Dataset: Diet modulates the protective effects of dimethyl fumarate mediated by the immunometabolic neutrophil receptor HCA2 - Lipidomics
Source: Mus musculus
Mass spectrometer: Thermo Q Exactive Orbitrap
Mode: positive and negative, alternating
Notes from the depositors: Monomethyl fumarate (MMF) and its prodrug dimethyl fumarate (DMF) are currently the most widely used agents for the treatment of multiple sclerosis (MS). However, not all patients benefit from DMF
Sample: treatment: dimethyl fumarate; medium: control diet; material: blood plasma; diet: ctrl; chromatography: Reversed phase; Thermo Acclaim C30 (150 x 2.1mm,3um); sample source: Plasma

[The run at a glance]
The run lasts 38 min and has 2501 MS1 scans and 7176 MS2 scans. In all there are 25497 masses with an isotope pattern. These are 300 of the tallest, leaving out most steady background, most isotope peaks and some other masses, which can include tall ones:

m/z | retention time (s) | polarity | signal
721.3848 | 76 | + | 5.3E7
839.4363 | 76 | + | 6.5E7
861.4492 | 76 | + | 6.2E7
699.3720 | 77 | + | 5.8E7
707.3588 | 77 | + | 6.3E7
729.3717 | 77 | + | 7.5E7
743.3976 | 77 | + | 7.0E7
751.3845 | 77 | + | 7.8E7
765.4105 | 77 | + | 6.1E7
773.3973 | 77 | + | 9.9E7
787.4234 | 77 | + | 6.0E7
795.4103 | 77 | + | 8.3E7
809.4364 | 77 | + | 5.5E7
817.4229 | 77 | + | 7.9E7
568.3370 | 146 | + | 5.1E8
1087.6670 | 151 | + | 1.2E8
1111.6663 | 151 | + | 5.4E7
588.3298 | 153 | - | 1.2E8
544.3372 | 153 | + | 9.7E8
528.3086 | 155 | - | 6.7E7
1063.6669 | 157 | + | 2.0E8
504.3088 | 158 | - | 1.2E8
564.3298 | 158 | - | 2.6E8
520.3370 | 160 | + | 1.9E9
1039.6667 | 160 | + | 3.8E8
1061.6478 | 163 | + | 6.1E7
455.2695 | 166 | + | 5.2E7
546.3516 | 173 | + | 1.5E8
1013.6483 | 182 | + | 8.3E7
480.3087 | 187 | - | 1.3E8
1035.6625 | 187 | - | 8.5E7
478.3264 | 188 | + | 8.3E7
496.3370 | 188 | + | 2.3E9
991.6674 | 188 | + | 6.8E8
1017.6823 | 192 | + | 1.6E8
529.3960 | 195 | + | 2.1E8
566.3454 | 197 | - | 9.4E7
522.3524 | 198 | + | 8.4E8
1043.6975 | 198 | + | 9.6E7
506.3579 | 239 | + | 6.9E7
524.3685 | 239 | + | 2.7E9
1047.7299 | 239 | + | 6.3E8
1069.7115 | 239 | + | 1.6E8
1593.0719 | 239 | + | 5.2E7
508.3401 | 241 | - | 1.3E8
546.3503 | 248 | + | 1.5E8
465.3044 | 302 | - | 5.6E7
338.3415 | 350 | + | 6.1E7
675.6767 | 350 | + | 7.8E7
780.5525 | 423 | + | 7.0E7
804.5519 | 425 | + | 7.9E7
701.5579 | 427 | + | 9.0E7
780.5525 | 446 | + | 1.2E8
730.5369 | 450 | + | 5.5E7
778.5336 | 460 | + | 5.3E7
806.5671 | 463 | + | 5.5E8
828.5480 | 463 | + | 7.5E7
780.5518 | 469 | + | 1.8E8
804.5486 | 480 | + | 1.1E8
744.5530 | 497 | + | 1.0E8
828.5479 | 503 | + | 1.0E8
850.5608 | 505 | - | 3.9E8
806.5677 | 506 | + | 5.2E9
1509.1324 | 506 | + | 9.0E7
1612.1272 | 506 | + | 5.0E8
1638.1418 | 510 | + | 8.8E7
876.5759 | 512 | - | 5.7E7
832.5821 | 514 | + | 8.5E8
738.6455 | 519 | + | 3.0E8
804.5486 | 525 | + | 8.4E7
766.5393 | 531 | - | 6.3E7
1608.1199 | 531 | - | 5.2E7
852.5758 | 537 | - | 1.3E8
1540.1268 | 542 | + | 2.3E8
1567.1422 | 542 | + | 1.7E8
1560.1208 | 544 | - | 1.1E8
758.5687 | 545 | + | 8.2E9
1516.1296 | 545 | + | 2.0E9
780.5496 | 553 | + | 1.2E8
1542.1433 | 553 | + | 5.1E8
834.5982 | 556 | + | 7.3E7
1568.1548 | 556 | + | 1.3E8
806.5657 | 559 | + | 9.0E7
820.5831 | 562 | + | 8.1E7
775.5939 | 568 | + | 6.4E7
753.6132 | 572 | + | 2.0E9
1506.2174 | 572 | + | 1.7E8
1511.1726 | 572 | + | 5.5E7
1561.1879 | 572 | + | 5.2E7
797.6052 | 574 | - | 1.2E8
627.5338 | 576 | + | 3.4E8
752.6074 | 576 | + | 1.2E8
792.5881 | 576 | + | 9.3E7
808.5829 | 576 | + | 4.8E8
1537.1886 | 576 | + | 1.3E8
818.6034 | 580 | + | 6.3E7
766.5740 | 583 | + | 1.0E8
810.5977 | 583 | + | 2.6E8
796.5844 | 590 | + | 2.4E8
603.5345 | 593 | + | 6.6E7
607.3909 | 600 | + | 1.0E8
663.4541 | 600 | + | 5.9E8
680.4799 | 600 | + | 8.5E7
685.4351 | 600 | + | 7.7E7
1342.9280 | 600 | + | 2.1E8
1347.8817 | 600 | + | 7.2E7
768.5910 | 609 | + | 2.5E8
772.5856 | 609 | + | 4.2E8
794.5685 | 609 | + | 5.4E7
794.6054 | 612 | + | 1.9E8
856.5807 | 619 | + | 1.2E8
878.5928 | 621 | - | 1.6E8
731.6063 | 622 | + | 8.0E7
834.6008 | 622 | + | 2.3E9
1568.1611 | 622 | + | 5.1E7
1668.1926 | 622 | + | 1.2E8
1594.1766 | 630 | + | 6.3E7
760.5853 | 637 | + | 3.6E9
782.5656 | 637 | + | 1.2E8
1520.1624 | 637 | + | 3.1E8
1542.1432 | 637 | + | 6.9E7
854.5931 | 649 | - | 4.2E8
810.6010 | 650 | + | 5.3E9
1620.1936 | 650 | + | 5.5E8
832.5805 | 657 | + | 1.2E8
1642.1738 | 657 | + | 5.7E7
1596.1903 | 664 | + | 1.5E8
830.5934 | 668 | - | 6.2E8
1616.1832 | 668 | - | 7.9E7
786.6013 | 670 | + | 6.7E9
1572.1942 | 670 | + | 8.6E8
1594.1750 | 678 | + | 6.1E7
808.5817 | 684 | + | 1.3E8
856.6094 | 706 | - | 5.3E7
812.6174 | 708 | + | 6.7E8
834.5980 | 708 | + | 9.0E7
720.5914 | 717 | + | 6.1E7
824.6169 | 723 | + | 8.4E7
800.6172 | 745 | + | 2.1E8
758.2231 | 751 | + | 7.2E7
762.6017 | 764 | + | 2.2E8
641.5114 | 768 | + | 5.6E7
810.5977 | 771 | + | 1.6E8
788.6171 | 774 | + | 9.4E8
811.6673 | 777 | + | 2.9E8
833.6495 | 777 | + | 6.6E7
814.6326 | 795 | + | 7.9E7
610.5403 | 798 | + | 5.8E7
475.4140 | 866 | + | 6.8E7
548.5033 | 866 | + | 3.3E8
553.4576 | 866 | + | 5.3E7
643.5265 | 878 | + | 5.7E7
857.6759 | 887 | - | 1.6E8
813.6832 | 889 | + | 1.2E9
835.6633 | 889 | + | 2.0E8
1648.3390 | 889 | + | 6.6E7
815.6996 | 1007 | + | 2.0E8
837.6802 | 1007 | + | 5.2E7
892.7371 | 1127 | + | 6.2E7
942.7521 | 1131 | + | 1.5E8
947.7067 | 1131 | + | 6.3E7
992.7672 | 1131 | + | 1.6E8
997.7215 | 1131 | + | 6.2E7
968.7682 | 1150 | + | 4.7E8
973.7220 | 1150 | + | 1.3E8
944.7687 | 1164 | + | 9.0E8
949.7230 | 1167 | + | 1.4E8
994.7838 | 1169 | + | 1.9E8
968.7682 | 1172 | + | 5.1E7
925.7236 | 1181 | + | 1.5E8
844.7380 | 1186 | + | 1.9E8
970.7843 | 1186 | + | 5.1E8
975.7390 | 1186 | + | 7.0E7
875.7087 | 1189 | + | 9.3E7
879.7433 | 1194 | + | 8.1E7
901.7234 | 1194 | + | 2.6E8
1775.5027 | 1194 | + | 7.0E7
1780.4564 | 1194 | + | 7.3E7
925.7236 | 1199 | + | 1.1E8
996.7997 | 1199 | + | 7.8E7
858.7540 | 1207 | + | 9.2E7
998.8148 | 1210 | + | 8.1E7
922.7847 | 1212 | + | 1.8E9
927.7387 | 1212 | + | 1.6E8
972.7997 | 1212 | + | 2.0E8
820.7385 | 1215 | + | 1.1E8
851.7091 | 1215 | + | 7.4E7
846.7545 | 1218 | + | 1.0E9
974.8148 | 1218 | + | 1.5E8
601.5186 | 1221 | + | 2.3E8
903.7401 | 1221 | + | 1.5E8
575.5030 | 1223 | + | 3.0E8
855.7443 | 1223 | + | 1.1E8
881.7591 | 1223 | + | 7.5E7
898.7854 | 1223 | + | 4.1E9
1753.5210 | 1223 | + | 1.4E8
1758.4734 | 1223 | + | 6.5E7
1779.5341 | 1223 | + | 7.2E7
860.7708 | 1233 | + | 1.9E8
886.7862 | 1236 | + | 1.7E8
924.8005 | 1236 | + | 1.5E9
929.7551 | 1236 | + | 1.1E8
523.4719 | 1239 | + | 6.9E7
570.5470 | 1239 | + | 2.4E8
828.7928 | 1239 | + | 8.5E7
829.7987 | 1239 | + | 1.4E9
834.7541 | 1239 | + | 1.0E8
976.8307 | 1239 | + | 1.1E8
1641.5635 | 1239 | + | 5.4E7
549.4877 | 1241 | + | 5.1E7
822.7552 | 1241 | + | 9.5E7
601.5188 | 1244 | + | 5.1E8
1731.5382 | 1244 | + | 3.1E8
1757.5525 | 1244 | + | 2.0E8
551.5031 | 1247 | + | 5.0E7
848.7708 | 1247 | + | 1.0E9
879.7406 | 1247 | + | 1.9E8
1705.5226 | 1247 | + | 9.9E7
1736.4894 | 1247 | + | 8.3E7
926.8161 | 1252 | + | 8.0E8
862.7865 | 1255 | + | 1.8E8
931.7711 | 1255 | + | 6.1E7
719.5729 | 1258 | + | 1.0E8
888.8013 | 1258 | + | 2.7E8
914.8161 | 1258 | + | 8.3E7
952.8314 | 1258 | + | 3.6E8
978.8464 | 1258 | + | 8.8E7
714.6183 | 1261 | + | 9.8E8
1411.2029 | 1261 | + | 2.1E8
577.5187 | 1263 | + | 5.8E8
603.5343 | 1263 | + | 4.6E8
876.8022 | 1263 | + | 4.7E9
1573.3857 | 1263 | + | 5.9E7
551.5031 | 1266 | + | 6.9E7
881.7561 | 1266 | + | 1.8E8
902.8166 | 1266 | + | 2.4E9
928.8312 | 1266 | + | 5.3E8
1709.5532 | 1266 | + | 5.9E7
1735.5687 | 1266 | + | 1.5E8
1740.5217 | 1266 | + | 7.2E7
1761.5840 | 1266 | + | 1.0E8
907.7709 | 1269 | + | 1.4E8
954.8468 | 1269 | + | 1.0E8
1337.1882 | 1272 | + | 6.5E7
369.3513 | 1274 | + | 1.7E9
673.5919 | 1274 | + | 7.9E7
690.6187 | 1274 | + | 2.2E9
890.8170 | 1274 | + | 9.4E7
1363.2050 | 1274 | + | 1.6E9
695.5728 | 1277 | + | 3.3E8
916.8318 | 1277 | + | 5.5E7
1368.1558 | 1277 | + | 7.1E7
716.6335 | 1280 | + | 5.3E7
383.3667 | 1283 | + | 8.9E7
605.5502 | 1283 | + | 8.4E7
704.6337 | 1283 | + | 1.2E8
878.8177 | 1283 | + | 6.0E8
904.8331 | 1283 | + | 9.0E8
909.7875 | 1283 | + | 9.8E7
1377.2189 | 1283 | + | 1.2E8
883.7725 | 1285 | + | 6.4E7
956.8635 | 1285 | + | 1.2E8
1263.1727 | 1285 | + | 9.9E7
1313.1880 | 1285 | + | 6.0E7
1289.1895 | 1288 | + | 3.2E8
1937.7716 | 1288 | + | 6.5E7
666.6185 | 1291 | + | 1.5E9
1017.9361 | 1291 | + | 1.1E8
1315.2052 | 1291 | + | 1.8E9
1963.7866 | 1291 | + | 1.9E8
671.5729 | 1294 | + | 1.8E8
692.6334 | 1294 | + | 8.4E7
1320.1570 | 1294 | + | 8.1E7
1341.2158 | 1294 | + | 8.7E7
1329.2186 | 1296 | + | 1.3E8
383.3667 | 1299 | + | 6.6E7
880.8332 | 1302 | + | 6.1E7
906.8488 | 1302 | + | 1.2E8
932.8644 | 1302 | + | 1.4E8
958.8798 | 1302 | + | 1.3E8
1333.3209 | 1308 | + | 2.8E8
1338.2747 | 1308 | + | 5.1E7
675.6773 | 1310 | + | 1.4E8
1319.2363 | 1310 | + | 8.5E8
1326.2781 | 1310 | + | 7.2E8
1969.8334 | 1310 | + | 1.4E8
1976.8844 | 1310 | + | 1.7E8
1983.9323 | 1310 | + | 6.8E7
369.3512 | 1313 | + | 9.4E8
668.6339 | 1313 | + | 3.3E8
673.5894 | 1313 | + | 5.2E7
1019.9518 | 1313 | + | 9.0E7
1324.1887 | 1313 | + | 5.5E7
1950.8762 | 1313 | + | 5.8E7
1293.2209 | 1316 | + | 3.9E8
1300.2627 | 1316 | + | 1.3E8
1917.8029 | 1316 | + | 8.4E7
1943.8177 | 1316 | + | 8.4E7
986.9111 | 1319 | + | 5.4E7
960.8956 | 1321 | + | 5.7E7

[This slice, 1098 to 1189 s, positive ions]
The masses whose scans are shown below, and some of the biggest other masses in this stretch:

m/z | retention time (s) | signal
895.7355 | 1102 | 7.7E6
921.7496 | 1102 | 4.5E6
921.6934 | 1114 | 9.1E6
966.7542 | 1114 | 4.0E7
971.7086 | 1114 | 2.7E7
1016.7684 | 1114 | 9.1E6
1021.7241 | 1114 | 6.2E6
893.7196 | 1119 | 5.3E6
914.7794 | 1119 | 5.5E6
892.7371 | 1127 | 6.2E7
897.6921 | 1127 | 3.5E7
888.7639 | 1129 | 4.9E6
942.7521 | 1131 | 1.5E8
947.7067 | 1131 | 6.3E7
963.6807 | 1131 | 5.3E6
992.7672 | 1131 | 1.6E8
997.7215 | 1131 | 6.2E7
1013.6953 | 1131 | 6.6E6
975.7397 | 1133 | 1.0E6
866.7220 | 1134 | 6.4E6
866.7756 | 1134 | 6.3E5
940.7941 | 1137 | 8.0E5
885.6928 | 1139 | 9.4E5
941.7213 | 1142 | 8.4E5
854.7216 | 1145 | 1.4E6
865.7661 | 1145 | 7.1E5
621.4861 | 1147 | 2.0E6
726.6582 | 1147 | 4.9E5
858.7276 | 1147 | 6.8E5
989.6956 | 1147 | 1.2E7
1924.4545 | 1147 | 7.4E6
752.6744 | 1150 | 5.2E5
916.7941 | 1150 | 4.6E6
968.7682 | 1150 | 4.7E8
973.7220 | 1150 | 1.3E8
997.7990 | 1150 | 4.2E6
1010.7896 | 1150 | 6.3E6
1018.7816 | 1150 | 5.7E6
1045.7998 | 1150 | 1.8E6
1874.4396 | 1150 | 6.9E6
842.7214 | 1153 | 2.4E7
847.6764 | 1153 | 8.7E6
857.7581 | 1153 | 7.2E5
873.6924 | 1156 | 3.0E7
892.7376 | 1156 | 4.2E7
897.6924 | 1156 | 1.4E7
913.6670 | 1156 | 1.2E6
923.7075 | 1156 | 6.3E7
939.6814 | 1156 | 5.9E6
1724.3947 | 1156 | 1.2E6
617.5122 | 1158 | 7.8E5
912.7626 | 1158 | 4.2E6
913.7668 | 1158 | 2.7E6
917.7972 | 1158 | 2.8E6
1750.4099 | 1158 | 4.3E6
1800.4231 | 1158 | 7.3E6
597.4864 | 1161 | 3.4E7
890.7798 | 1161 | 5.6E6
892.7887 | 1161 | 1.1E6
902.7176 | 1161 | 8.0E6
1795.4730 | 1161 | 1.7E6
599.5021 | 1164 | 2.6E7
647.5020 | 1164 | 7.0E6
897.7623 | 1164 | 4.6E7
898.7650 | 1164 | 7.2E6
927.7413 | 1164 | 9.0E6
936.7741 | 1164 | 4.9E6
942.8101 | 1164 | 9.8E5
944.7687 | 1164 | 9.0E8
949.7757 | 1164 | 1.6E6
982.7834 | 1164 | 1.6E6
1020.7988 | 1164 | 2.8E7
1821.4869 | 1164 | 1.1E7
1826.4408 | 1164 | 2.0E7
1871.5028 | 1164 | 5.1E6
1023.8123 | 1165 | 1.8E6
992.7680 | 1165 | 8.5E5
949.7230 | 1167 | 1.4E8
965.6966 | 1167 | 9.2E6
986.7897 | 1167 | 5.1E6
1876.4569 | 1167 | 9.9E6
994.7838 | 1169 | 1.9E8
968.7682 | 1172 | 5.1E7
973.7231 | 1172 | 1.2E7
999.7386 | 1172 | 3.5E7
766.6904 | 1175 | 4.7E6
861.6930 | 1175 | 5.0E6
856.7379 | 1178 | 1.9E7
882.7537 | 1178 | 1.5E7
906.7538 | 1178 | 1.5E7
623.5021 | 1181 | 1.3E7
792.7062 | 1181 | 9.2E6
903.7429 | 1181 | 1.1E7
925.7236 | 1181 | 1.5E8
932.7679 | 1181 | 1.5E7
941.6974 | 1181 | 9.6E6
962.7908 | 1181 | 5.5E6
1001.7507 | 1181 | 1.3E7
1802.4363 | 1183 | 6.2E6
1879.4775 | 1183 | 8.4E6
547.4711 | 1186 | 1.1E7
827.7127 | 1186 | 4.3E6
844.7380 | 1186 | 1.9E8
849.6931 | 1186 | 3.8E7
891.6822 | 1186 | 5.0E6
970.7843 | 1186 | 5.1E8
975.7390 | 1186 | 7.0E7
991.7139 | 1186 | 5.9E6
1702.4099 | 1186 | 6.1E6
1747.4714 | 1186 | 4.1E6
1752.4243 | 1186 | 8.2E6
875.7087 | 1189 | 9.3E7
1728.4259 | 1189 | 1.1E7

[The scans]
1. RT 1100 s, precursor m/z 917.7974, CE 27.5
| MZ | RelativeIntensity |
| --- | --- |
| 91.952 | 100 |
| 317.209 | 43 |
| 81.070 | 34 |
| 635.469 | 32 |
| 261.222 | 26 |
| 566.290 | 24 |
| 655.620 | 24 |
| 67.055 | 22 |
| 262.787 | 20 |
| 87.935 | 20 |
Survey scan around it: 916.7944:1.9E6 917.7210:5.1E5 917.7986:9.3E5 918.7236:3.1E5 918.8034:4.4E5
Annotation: Best ion formula, uncertain: C57H106NO7+. The selected precursor is its M+1 isotope peak.

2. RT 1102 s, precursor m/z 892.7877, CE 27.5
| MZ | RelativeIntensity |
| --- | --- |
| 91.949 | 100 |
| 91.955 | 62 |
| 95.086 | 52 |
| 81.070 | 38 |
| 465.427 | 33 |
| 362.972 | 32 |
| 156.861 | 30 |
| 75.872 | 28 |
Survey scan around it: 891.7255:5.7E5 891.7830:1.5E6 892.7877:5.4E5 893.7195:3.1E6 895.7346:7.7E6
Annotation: Best ion formula, uncertain: C55H104NO7+. The selected precursor is its M+2 isotope peak.

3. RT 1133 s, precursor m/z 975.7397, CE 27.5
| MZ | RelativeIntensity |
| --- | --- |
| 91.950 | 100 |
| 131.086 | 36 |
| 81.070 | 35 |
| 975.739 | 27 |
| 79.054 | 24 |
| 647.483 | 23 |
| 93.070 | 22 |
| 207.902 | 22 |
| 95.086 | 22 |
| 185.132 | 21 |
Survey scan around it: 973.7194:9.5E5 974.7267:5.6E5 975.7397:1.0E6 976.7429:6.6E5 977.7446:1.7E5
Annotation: Best ion formula, uncertain: C65H99O6+. Likely class: Glycerolipids. Another ion of the same compound would help confirm this.
Peak formulas, by exact mass: 79.054 C6H7+; 81.070 C6H9+; 93.070 C7H9+; 95.086 C7H11+; 131.086 C10H11+; 185.132 C14H17+; 647.483 C46H63O2+; 975.739 C65H99O6+ precursor

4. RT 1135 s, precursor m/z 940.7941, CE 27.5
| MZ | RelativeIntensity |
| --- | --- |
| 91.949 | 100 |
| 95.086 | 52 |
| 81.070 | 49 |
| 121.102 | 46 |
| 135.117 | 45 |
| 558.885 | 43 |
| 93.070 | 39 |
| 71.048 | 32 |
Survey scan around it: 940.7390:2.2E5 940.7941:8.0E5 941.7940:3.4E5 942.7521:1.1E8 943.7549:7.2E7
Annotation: Best ion formula, uncertain: C57H107NNaO7+. Another ion of the same compound would help confirm this.
Peak formulas, by exact mass: 71.048 C4H7O+; 81.070 C6H9+; 93.070 C7H9+; 95.086 C7H11+; 121.102 C9H13+; 135.117 C10H15+

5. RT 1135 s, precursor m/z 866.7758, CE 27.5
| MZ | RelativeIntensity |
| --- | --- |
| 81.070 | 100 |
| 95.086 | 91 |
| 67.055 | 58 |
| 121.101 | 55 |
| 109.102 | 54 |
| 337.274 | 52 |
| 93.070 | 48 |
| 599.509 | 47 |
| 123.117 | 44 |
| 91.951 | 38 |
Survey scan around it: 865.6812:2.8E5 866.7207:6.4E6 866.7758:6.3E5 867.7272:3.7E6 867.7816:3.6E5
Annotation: Best ion formula, uncertain: C53H104NO7+. This spectrum alone may not be enough to confirm it. The spectrum may be mixed.
Peak formulas, by exact mass: 67.055 C5H7+; 81.070 C6H9+; 93.070 C7H9+; 95.086 C7H11+; 109.102 C8H13+; 121.101 C9H13+; 123.117 C9H15+; 337.274 C21H37O3+

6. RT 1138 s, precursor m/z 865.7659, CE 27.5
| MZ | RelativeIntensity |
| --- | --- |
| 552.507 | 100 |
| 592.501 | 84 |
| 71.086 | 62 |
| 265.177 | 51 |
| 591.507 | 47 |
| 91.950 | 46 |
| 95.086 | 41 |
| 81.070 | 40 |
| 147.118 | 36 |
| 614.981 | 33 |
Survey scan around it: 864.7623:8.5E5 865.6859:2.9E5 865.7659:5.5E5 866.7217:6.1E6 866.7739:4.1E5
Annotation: Small ions: 147.118 C11H15+, 95.086 C7H11+, 81.070 C6H9+, 71.086 C5H11+. No formula scored well. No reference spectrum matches.

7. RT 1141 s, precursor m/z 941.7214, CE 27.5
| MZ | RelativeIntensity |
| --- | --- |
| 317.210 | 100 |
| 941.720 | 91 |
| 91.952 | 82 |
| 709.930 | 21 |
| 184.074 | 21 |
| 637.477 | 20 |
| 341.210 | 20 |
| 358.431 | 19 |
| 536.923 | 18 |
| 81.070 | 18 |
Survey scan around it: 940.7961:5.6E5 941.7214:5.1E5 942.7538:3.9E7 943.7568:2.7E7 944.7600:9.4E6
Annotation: Small ions: 81.070 C6H9+. No formula scored well. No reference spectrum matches.

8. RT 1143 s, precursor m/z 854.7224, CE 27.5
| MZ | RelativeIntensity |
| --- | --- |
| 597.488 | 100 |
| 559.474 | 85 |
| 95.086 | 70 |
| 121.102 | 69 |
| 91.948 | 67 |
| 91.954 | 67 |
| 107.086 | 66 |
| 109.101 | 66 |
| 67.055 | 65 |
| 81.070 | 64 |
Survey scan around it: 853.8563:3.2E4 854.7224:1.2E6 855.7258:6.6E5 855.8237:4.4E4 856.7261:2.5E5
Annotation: C54H96NO6+; most likely C54H92O6 as [M+NH4]+. No structure assigned. Likely class: Glycerolipids.
Peak formulas, by exact mass: 67.055 C5H7+; 81.070 C6H9+; 95.086 C7H11+; 107.086 C8H11+; 109.101 C8H13+; 121.102 C9H13+; 559.474 C36H63O4+; 597.488 C39H65O4+

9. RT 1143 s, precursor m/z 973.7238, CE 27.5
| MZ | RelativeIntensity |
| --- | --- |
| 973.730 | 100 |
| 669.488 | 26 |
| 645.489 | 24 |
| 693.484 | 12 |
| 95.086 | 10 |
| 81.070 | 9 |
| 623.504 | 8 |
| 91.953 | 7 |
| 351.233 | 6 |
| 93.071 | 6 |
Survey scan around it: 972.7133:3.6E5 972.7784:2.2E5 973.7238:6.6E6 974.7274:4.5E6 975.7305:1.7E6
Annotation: C63H98NaO6+; most likely C63H98O6 as [M+Na]+. No structure assigned. Likely class: Glycerolipids.
Peak formulas, by exact mass: 81.070 C6H9+; 93.071 C7H9+; 95.086 C7H11+; 973.730 C63H98NaO6+ precursor

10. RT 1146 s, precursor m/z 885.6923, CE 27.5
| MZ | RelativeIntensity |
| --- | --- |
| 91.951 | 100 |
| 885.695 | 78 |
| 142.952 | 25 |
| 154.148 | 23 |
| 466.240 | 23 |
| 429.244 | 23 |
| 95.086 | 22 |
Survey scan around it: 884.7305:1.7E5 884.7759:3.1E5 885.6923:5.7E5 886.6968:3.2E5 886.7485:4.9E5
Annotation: Best ion formula, uncertain: C56H94NaO6+. Another ion of the same compound would help confirm this. Much of the strong signal is not assigned to this ion.

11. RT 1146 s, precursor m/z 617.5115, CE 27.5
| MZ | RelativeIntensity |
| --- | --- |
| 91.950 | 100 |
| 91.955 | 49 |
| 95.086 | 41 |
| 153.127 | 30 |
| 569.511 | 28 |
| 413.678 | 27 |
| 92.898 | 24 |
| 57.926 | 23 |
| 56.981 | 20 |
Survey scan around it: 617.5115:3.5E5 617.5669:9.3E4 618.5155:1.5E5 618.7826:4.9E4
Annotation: Precursor loses CH4S to 569.511. Small ions: 95.086 C7H11+. No formula scored well. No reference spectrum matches.

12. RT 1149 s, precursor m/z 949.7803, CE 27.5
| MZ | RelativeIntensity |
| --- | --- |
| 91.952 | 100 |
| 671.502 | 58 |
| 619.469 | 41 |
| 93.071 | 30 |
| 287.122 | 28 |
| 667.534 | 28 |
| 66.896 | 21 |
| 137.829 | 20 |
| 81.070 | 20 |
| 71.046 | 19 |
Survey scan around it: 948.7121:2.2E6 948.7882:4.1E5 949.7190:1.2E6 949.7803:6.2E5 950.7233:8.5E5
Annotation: Small ions: 93.071 C7H9+, 81.070 C6H9+. No formula scored well. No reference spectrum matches. The spectrum may be mixed.

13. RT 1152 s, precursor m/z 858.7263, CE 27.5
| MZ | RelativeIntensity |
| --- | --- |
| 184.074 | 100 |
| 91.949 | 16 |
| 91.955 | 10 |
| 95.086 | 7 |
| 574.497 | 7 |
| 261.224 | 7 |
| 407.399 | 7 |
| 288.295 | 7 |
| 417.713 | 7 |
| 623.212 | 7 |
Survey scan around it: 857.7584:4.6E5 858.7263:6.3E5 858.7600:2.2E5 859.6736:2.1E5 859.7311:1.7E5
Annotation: ether phosphatidylcholine; PC O-42:1; C50H100NO7P; [M+H]+.
Peak formulas, by exact mass: 95.086 C7H11+; 184.074 C5H15NO4P+; 261.224 C18H29O+; 574.497 C33H69NO4P+

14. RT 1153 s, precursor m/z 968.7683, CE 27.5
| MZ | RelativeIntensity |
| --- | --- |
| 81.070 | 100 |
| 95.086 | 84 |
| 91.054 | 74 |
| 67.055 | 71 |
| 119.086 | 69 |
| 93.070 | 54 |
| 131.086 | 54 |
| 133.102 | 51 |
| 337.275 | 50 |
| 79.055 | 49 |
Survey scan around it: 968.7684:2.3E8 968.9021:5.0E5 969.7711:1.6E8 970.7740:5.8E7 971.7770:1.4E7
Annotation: Appears at about the same time as scan 9, and together they fit one molecule, C63H98O6, as [M+Na]+ there and [M+NH4]+ here. triacylglycerol; TG 60:12; C63H98O6; [M+NH4]+.
Peak formulas, by exact mass: 67.055 C5H7+; 79.055 C6H7+; 81.070 C6H9+; 91.054 C7H7+; 93.070 C7H9+; 95.086 C7H11+; 119.086 C9H11+; 131.086 C10H11+; 133.102 C10H13+; 337.275 C21H37O3+

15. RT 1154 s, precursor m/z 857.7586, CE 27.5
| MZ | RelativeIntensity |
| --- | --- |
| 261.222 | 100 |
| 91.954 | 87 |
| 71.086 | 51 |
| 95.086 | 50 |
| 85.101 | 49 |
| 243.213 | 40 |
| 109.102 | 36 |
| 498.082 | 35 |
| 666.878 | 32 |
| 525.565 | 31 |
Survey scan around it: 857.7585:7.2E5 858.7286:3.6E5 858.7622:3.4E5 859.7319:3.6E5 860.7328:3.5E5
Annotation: Best ion formula, uncertain: C55H101O6+.
Peak formulas, by exact mass: 71.086 C5H11+; 85.101 C6H13+; 95.086 C7H11+; 109.102 C8H13+; 243.213 C18H27+; 261.222 C18H29O+; 525.565 C35H73O2+

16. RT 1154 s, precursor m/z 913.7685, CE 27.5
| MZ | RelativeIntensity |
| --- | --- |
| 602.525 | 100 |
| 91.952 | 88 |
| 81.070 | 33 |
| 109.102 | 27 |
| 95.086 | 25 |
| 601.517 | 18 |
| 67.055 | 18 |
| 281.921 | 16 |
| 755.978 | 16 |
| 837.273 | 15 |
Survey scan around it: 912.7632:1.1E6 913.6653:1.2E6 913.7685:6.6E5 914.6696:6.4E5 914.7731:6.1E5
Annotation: Best ion formula, uncertain: C57H102NO7+. The spectrum may be mixed.

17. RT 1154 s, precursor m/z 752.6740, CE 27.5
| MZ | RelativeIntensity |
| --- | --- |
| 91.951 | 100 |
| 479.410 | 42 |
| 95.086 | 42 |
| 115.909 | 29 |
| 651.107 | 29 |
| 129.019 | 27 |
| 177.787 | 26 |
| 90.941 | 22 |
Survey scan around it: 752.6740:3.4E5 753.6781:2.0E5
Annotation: Best ion formula, uncertain: C46H90NO6+. Much of the strong signal is not assigned to this ion.

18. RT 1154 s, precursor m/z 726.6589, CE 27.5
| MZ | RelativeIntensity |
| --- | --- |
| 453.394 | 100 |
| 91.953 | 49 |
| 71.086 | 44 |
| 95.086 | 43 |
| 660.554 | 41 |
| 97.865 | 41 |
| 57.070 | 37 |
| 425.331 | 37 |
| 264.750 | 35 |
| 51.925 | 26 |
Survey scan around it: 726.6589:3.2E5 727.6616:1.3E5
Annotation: C44H88NO6+; most likely C44H84O6 as [M+NH4]+. No structure assigned. Much of the strong signal is not assigned to this ion.

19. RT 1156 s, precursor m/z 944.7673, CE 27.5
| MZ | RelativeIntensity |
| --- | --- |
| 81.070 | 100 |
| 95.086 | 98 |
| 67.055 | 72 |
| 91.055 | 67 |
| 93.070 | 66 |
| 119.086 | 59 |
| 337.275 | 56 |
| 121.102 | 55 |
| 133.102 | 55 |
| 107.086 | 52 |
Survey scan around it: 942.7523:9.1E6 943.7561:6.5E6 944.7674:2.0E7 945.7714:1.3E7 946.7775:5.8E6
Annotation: Best ion formula, uncertain: C61H100NO6+.

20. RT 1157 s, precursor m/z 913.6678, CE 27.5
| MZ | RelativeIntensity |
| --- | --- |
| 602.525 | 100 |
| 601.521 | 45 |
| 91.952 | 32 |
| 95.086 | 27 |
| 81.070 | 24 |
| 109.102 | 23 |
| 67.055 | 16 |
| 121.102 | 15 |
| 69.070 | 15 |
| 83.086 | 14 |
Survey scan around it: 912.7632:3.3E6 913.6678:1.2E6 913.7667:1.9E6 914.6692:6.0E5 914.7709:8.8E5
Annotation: Best ion formula, uncertain: C57H94KO6+.
Peak formulas, by exact mass: 67.055 C5H7+; 69.070 C5H9+; 81.070 C6H9+; 83.086 C6H11+; 95.086 C7H11+; 109.102 C8H13+; 121.102 C9H13+; 601.521 C39H69O4+

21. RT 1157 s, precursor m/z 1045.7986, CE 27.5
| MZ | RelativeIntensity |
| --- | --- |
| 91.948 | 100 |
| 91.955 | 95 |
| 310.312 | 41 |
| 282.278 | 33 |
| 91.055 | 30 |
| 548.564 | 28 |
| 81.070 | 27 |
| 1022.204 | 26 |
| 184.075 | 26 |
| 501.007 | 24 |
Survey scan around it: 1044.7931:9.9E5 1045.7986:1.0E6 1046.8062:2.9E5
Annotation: Small ions: 91.055 C7H7+, 81.070 C6H9+. Possible markers: 91.055 (benzyl or tropylium). No formula scored well. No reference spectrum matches.

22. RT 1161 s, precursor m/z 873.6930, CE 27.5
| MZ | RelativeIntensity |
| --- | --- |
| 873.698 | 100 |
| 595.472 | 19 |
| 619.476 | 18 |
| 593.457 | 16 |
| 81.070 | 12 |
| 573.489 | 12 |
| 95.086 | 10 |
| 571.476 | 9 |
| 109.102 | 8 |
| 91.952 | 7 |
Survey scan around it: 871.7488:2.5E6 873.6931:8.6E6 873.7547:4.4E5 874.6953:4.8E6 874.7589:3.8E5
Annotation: Best ion formula, uncertain: C55H94NaO6+.
Peak formulas, by exact mass: 81.070 C6H9+; 95.086 C7H11+; 109.102 C8H13+; 873.698 C55H94NaO6+ precursor

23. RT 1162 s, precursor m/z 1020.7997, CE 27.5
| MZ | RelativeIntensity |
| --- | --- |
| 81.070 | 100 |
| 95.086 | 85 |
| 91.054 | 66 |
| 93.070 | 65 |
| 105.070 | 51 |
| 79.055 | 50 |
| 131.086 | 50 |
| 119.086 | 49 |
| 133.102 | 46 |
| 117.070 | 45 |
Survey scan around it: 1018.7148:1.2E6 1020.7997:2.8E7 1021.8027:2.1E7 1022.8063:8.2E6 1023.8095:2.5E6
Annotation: C67H106NO6+; most likely C67H102O6 as [M+NH4]+. No structure assigned. Likely class: Glycerolipids.
Peak formulas, by exact mass: 79.055 C6H7+; 81.070 C6H9+; 91.054 C7H7+; 93.070 C7H9+; 95.086 C7H11+; 105.070 C8H9+; 117.070 C9H9+; 119.086 C9H11+; 131.086 C10H11+; 133.102 C10H13+

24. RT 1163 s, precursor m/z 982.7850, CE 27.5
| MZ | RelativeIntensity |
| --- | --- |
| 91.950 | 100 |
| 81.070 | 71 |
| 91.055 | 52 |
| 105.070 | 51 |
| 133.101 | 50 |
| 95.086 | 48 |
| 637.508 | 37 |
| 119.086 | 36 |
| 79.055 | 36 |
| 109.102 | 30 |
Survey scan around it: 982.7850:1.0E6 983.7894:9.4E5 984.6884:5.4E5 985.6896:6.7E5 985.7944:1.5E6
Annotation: Best ion formula, uncertain: C64H104NO6+.
Peak formulas, by exact mass: 79.055 C6H7+; 81.070 C6H9+; 91.055 C7H7+; 95.086 C7H11+; 105.070 C8H9+; 109.102 C8H13+; 119.086 C9H11+; 133.101 C10H13+

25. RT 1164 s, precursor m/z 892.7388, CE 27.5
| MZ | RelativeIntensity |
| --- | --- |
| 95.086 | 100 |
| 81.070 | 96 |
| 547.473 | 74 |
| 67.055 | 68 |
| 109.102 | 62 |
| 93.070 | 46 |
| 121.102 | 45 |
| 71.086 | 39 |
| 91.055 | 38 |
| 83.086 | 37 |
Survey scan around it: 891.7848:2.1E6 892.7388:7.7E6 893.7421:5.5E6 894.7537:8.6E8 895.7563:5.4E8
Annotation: Comes out with scan 20, and together they fit one molecule, C57H94O6, as [M+K]+ there and [M+NH4]+ here. So this ion is probably C57H98NO6+.
Peak formulas, by exact mass: 67.055 C5H7+; 71.086 C5H11+; 81.070 C6H9+; 83.086 C6H11+; 91.055 C7H7+; 93.070 C7H9+; 95.086 C7H11+; 109.102 C8H13+; 121.102 C9H13+; 547.473 C35H63O4+

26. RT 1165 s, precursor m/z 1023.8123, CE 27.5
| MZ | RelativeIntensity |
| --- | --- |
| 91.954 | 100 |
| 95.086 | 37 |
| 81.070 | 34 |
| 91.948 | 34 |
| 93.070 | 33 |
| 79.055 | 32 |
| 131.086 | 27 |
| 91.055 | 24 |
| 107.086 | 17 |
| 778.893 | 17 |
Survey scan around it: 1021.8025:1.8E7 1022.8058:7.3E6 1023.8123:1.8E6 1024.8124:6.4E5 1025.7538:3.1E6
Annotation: Best ion formula, uncertain: C66H107N2O6+. Another ion of the same compound would help confirm this.
Peak formulas, by exact mass: 79.055 C6H7+; 81.070 C6H9+; 91.055 C7H7+; 93.070 C7H9+; 95.086 C7H11+; 107.086 C8H11+; 131.086 C10H11+

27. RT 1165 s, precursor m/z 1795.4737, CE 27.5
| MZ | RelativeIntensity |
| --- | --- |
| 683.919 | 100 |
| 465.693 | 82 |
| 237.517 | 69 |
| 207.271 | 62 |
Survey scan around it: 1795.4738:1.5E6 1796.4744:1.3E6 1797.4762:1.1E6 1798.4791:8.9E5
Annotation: Composition C116H196NO12+; not identified further. Another ion of the same compound would help confirm this. Much of the strong signal is not assigned to this ion.

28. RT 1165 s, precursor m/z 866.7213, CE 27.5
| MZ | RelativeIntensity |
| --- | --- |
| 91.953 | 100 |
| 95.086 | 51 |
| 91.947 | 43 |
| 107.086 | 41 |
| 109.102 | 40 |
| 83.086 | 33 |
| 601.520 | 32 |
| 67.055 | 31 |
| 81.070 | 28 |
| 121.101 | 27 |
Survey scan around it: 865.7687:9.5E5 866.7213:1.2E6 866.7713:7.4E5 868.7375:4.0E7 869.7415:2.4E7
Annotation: Best ion formula, uncertain: C55H96NO6+.
Peak formulas, by exact mass: 67.055 C5H7+; 81.070 C6H9+; 83.086 C6H11+; 95.086 C7H11+; 107.086 C8H11+; 109.102 C8H13+; 121.101 C9H13+; 601.520 C39H69O4+

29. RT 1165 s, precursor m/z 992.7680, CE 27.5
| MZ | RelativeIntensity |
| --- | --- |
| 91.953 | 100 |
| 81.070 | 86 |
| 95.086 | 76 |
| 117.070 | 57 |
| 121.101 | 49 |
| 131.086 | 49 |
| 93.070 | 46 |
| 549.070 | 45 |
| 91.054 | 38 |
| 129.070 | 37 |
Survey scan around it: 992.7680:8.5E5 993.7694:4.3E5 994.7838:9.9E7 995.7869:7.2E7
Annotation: Best ion formula, uncertain: C63H103NNaO6+. Another ion of the same compound would help confirm this.
Peak formulas, by exact mass: 81.070 C6H9+; 91.054 C7H7+; 93.070 C7H9+; 95.086 C7H11+; 117.070 C9H9+; 121.101 C9H13+; 129.070 C10H9+; 131.086 C10H11+

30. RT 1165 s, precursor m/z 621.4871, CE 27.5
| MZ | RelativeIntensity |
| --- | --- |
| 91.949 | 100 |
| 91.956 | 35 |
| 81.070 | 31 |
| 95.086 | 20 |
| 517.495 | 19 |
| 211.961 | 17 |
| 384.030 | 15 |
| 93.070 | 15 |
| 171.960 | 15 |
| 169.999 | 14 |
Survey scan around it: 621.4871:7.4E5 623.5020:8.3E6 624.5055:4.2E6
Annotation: Small ions: 95.086 C7H11+, 93.070 C7H9+, 81.070 C6H9+. No formula scored well. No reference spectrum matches.

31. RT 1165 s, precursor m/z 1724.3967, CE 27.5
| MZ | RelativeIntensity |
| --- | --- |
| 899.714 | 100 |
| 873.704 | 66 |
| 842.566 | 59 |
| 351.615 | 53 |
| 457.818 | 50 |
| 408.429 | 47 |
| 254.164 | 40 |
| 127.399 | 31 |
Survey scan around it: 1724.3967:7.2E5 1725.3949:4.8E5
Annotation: Composition C110H188NaO12+; not identified further. Another ion of the same compound would help confirm this. Much of the strong signal is not assigned to this ion.

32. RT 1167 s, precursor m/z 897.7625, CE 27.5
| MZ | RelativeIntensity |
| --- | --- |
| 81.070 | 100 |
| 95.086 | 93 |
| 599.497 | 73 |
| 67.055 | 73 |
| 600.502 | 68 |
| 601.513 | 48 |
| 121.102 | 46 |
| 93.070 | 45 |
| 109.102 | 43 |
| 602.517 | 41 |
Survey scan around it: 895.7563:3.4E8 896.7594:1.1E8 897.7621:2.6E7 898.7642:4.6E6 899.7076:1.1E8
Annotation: Composition C56H101N2O6+; not identified further. Another ion of the same compound would help confirm this.
Peak formulas, by exact mass: 67.055 C5H7+; 81.070 C6H9+; 93.070 C7H9+; 95.086 C7H11+; 109.102 C8H13+; 121.102 C9H13+; 599.497 C34H67N2O6+; 600.502 C38H66NO4+; 601.513 C34H69N2O6+; 602.517 C38H68NO4+

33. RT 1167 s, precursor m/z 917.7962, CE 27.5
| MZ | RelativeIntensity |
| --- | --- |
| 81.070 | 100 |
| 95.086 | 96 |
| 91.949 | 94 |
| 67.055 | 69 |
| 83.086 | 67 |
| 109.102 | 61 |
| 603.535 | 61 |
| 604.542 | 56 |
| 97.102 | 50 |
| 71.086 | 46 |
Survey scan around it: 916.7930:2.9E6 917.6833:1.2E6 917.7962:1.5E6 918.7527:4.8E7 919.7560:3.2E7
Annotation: Best ion formula, uncertain: C57H106NO7+.

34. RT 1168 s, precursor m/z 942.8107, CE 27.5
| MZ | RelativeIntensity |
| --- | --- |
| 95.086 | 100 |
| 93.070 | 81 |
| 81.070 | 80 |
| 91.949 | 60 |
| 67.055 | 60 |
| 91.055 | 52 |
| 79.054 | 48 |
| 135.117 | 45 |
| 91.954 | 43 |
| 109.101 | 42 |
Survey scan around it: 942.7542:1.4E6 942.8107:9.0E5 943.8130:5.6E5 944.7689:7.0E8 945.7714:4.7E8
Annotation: Small ions: 135.117 C10H15+, 109.101 C8H13+, 95.086 C7H11+, 93.070 C7H9+, 91.055 C7H7+, 81.070 C6H9+, 79.054 C6H7+, 67.055 C5H7+. Possible markers: 91.055 (benzyl or tropylium). No formula scored well. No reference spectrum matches. The spectrum may be mixed.

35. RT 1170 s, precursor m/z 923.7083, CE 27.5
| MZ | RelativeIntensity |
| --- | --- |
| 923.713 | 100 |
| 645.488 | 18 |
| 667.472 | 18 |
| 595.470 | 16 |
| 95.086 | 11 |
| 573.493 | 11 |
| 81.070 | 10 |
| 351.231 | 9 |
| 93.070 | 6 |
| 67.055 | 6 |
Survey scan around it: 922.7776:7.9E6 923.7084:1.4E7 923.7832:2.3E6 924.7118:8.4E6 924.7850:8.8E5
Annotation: C59H96NaO6+; most likely C59H96O6 as [M+Na]+. No structure assigned. Likely class: Glycerolipids.
Peak formulas, by exact mass: 67.055 C5H7+; 81.070 C6H9+; 93.070 C7H9+; 95.086 C7H11+; 573.493 C37H65O4+; 667.472 C43H64NaO4+; 923.713 C59H96NaO6+ precursor

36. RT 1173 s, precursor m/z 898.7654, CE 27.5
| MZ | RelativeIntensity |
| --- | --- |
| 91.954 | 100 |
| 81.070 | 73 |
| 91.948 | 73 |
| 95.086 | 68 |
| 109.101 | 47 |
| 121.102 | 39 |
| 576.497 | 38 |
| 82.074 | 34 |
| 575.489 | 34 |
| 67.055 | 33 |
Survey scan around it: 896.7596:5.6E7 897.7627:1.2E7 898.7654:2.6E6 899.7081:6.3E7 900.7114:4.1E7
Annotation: Small ions: 121.102 C9H13+, 109.101 C8H13+, 95.086 C7H11+, 81.070 C6H9+, 67.055 C5H7+. No formula scored well. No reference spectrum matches.

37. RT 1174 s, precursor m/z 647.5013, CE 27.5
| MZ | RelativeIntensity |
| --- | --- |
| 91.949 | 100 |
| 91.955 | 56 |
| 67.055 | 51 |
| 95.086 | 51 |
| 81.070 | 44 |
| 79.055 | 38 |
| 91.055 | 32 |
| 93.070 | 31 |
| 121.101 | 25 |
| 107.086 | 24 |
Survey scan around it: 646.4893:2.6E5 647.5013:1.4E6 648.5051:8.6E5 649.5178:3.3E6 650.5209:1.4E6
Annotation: Small ions: 121.101 C9H13+, 107.086 C8H11+, 95.086 C7H11+, 93.070 C7H9+, 91.055 C7H7+, 81.070 C6H9+, 79.055 C6H7+, 67.055 C5H7+. Possible markers: 91.055 (benzyl or tropylium). No formula scored well. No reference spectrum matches.

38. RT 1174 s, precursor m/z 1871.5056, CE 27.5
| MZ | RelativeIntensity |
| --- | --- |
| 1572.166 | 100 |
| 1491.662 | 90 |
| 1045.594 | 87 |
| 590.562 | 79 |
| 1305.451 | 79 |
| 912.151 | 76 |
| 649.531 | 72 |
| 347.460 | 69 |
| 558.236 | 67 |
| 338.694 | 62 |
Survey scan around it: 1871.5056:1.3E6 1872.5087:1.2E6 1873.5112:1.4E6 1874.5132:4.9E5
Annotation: Composition C122H200NO12+; not identified further. Another ion of the same compound would help confirm this. Much of the strong signal is not assigned to this ion.

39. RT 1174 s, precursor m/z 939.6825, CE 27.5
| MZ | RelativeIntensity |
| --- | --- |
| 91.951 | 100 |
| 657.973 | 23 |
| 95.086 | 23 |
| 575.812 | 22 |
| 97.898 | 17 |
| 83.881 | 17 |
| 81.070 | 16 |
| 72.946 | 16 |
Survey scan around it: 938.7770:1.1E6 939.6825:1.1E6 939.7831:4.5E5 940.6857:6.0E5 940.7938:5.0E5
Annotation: Comes out with scan 35, and the two masses fit one molecule, C59H96O6, as [M+Na]+ there and [M+K]+ here. So this ion is probably C59H96KO6+.

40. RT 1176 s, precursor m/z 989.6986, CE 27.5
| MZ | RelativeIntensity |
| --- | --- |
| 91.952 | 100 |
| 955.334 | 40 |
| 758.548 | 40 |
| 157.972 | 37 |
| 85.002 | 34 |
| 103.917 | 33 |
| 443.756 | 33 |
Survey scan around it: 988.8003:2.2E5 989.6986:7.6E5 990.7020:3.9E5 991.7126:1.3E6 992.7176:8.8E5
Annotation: This mass peaks at the same time as that of scan 14, and the two masses fit one molecule, C63H98O6, as [M+NH4]+ there and [M+K]+ here. So this ion is probably C63H98KO6+.

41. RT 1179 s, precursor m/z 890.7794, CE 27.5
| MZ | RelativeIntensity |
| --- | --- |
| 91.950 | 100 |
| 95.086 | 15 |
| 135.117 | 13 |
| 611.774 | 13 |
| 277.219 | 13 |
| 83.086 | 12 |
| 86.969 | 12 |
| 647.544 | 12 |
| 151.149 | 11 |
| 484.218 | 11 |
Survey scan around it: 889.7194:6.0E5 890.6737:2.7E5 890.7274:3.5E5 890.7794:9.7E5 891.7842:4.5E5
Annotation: Small ions: 151.149 C11H19+, 135.117 C10H15+, 95.086 C7H11+, 83.086 C6H11+. No formula scored well. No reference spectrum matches.

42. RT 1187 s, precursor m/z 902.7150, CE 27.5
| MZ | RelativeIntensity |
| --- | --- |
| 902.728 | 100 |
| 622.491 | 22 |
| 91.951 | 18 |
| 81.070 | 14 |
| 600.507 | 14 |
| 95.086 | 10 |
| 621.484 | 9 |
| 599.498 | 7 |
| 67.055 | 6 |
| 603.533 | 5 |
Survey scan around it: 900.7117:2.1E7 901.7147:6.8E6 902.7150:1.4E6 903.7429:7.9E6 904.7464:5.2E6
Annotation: Small ions: 95.086 C7H11+, 81.070 C6H9+, 67.055 C5H7+. No formula scored well. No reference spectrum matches.

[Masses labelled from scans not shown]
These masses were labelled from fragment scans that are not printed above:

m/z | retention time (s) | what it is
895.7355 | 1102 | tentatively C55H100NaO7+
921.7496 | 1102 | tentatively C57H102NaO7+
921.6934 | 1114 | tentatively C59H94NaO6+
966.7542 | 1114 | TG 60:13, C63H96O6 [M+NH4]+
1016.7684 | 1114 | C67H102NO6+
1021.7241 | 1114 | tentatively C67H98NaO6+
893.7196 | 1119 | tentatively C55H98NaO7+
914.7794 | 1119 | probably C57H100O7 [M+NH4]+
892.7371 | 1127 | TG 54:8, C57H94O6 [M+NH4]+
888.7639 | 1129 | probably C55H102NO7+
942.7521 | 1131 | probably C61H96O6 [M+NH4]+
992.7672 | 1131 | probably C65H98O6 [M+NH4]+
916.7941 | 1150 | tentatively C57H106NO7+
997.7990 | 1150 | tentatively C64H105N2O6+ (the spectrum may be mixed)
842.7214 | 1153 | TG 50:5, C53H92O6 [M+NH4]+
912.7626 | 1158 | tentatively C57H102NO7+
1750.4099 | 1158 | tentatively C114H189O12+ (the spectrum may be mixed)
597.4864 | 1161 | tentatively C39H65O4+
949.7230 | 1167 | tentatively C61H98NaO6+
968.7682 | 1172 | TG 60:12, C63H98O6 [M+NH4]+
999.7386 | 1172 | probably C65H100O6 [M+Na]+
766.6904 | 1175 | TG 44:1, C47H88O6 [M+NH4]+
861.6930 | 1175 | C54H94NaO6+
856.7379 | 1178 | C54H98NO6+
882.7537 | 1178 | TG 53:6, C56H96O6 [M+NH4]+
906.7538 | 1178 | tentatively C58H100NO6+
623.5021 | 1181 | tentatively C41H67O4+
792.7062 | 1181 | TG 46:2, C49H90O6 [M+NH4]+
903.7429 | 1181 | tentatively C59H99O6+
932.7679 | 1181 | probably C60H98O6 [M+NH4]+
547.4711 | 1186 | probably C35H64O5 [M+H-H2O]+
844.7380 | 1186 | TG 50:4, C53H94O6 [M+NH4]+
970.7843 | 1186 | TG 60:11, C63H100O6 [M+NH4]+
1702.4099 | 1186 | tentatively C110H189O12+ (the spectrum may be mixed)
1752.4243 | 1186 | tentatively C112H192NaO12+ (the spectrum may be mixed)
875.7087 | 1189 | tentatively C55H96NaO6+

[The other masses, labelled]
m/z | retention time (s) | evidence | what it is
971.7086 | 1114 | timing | probably [M+Na]+ of the molecule that gives 966.7542 (TG 60:13)
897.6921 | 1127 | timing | probably [M+Na]+ of the molecule that gives 892.7371 (TG 54:8)
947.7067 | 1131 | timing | probably [M+Na]+ of the molecule that gives 942.7521 (C61H96O6)
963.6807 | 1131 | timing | probably [M+K]+ of the molecule that gives 942.7521 (C61H96O6)
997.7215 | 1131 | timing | probably [M+Na]+ of the molecule that gives 992.7672 (C65H98O6)
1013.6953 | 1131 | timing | probably [M+K]+ of the molecule that gives 992.7672 (C65H98O6)
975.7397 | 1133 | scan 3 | tentatively C65H99O6+
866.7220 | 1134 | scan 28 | tentatively C55H96NO6+
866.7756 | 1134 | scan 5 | tentatively C53H104NO7+ (the spectrum may be mixed)
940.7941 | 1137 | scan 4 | tentatively C57H107NNaO7+
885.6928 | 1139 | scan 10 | tentatively C56H94NaO6+ (the spectrum may be mixed)
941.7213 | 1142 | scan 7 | not assigned
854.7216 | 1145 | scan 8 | probably C54H92O6 [M+NH4]+
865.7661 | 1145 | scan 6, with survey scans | probably an isotope peak of 864.7626
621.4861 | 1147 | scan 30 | not assigned
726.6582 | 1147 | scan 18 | probably C44H84O6 [M+NH4]+ (the spectrum may be mixed)
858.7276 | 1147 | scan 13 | PC O-42:1, C50H100NO7P [M+H]+
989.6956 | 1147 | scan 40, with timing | probably [M+K]+ of the molecule that gives 968.7682 (TG 60:12)
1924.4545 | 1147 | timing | probably [2M+Na]+ of the molecule that gives 968.7682 (TG 60:12)
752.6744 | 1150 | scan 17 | tentatively C46H90NO6+ (the spectrum may be mixed)
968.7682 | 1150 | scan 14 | TG 60:12, C63H98O6 [M+NH4]+
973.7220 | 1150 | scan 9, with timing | probably [M+Na]+ of the molecule that gives 968.7682 (TG 60:12)
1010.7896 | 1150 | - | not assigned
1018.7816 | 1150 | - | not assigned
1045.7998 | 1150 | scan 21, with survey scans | probably an isotope peak of 1044.7958
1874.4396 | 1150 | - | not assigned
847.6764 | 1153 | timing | probably [M+Na]+ of the molecule that gives 842.7214 (TG 50:5)
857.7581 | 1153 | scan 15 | tentatively C55H101O6+
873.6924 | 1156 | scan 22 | tentatively C55H94NaO6+
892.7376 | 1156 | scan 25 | probably C57H94O6 [M+NH4]+
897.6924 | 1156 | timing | probably [M+Na]+ of the molecule that gives 892.7376 (C57H94O6)
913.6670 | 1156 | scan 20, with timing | probably [M+K]+ of the molecule that gives 892.7376 (C57H94O6)
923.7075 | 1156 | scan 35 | probably C59H96O6 [M+Na]+
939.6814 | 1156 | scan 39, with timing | probably [M+K]+ of the molecule that gives 923.7075 (C59H96O6)
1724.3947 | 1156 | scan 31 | probably C110H188NaO12+ (the spectrum may be mixed)
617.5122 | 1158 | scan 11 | not assigned
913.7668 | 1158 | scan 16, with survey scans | probably an isotope peak of 912.7626
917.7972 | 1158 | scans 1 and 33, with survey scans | probably an isotope peak of 916.7941
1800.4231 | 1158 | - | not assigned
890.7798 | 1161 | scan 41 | not assigned
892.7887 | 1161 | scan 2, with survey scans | probably an isotope peak of 890.7798
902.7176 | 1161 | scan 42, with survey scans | probably an isotope peak of 899.7078
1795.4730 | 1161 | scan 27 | probably C116H196NO12+ (the spectrum may be mixed)
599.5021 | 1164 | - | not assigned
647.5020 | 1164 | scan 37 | not assigned
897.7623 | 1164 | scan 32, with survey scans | probably an isotope peak of 894.7537, and not the ion that its scan alone suggests
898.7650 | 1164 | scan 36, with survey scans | probably an isotope peak of 894.7537
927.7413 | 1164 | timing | probably [M+H]+ of the molecule that gives 949.7230 (tentatively C61H98O6)
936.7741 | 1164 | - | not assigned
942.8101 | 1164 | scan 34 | not assigned
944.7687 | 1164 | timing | probably [M+NH4]+ of the molecule that gives 949.7230 (tentatively C61H98O6)
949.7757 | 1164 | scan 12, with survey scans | probably an isotope peak of 944.7687
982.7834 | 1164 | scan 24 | tentatively C64H104NO6+
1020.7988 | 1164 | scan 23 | probably C67H102O6 [M+NH4]+
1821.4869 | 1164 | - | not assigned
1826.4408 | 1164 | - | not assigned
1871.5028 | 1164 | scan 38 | probably C122H200NO12+ (the spectrum may be mixed)
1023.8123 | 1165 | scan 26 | tentatively C66H107N2O6+
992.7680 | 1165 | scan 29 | tentatively C63H103NNaO6+
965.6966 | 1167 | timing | probably [M+K]+ of the molecule that gives 949.7230 (tentatively C61H98O6)
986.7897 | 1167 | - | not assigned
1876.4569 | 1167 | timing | probably [2M+Na]+ of the molecule that gives 949.7230 (tentatively C61H98O6)
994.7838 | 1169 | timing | probably [M+NH4]+ of the molecule that gives 999.7386 (C65H100O6)
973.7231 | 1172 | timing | probably [M+Na]+ of the molecule that gives 968.7682 (TG 60:12)
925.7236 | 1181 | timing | probably [M+Na]+ of the molecule that gives 903.7429 (tentatively C59H98O6)
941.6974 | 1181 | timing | probably [M+K]+ of the molecule that gives 903.7429 (tentatively C59H98O6)
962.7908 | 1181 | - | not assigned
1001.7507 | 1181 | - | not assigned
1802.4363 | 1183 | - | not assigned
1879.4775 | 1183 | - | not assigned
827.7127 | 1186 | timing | probably [M+H]+ of the molecule that gives 844.7380 (TG 50:4)
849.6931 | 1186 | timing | probably [M+Na]+ of the molecule that gives 844.7380 (TG 50:4)
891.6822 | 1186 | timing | probably [M+K]+ of the molecule that gives 875.7087 (tentatively C55H96O6)
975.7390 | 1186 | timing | probably [M+Na]+ of the molecule that gives 970.7843 (TG 60:11)
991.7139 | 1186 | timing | probably [M+K]+ of the molecule that gives 970.7843 (TG 60:11)
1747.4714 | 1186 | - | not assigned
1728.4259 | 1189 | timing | probably [2M+Na]+ of the molecule that gives 875.7087 (tentatively C55H96O6)

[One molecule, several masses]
- At 1114 s, 2 masses probably come from one molecule, TG 60:13 (C63H96O6): 966.7542 [M+NH4]+ and 971.7086 [M+Na]+.
- At 1127 s, 2 masses probably come from one molecule, TG 54:8 (C57H94O6): 892.7371 [M+NH4]+ and 897.6921 [M+Na]+.
- At 1131 s, 3 masses probably come from one molecule, C65H98O6: 992.7672 [M+NH4]+, 997.7215 [M+Na]+ and 1013.6953 [M+K]+.
- At 1131 s, 3 masses probably come from one molecule, C61H96O6: 942.7521 [M+NH4]+, 947.7067 [M+Na]+ and 963.6807 [M+K]+.
- At 1150 s, 4 masses probably come from one molecule, TG 60:12 (C63H98O6): 968.7682 [M+NH4]+, 973.7220 [M+Na]+, 989.6956 [M+K]+ and 1924.4545 [2M+Na]+.
- At 1153 s, 2 masses probably come from one molecule, TG 50:5 (C53H92O6): 842.7214 [M+NH4]+ and 847.6764 [M+Na]+.
- At 1156 s, 2 masses probably come from one molecule, C59H96O6: 923.7075 [M+Na]+ and 939.6814 [M+K]+.
- At 1156 s, 3 masses probably come from one molecule, C57H94O6: 892.7376 [M+NH4]+, 897.6924 [M+Na]+ and 913.6670 [M+K]+.
- At 1167 s, 5 masses probably come from one molecule, C61H98O6: 949.7230 [M+Na]+, 927.7413 [M+H]+, 944.7687 [M+NH4]+, 965.6966 [M+K]+ and 1876.4569 [2M+Na]+.
- At 1172 s, 2 masses probably come from one molecule, TG 60:12 (C63H98O6): 968.7682 [M+NH4]+ and 973.7231 [M+Na]+.
- At 1172 s, 2 masses probably come from one molecule, C65H100O6: 999.7386 [M+Na]+ and 994.7838 [M+NH4]+.
- At 1181 s, 3 masses probably come from one molecule, C59H98O6: 903.7429 [M+H]+, 925.7236 [M+Na]+ and 941.6974 [M+K]+.
- At 1186 s, 3 masses probably come from one molecule, TG 60:11 (C63H100O6): 970.7843 [M+NH4]+, 975.7390 [M+Na]+ and 991.7139 [M+K]+.
- At 1186 s, 3 masses probably come from one molecule, TG 50:4 (C53H94O6): 844.7380 [M+NH4]+, 827.7127 [M+H]+ and 849.6931 [M+Na]+.
- At 1189 s, 3 masses probably come from one molecule, C55H96O6: 875.7087 [M+Na]+, 891.6822 [M+K]+ and 1728.4259 [2M+Na]+.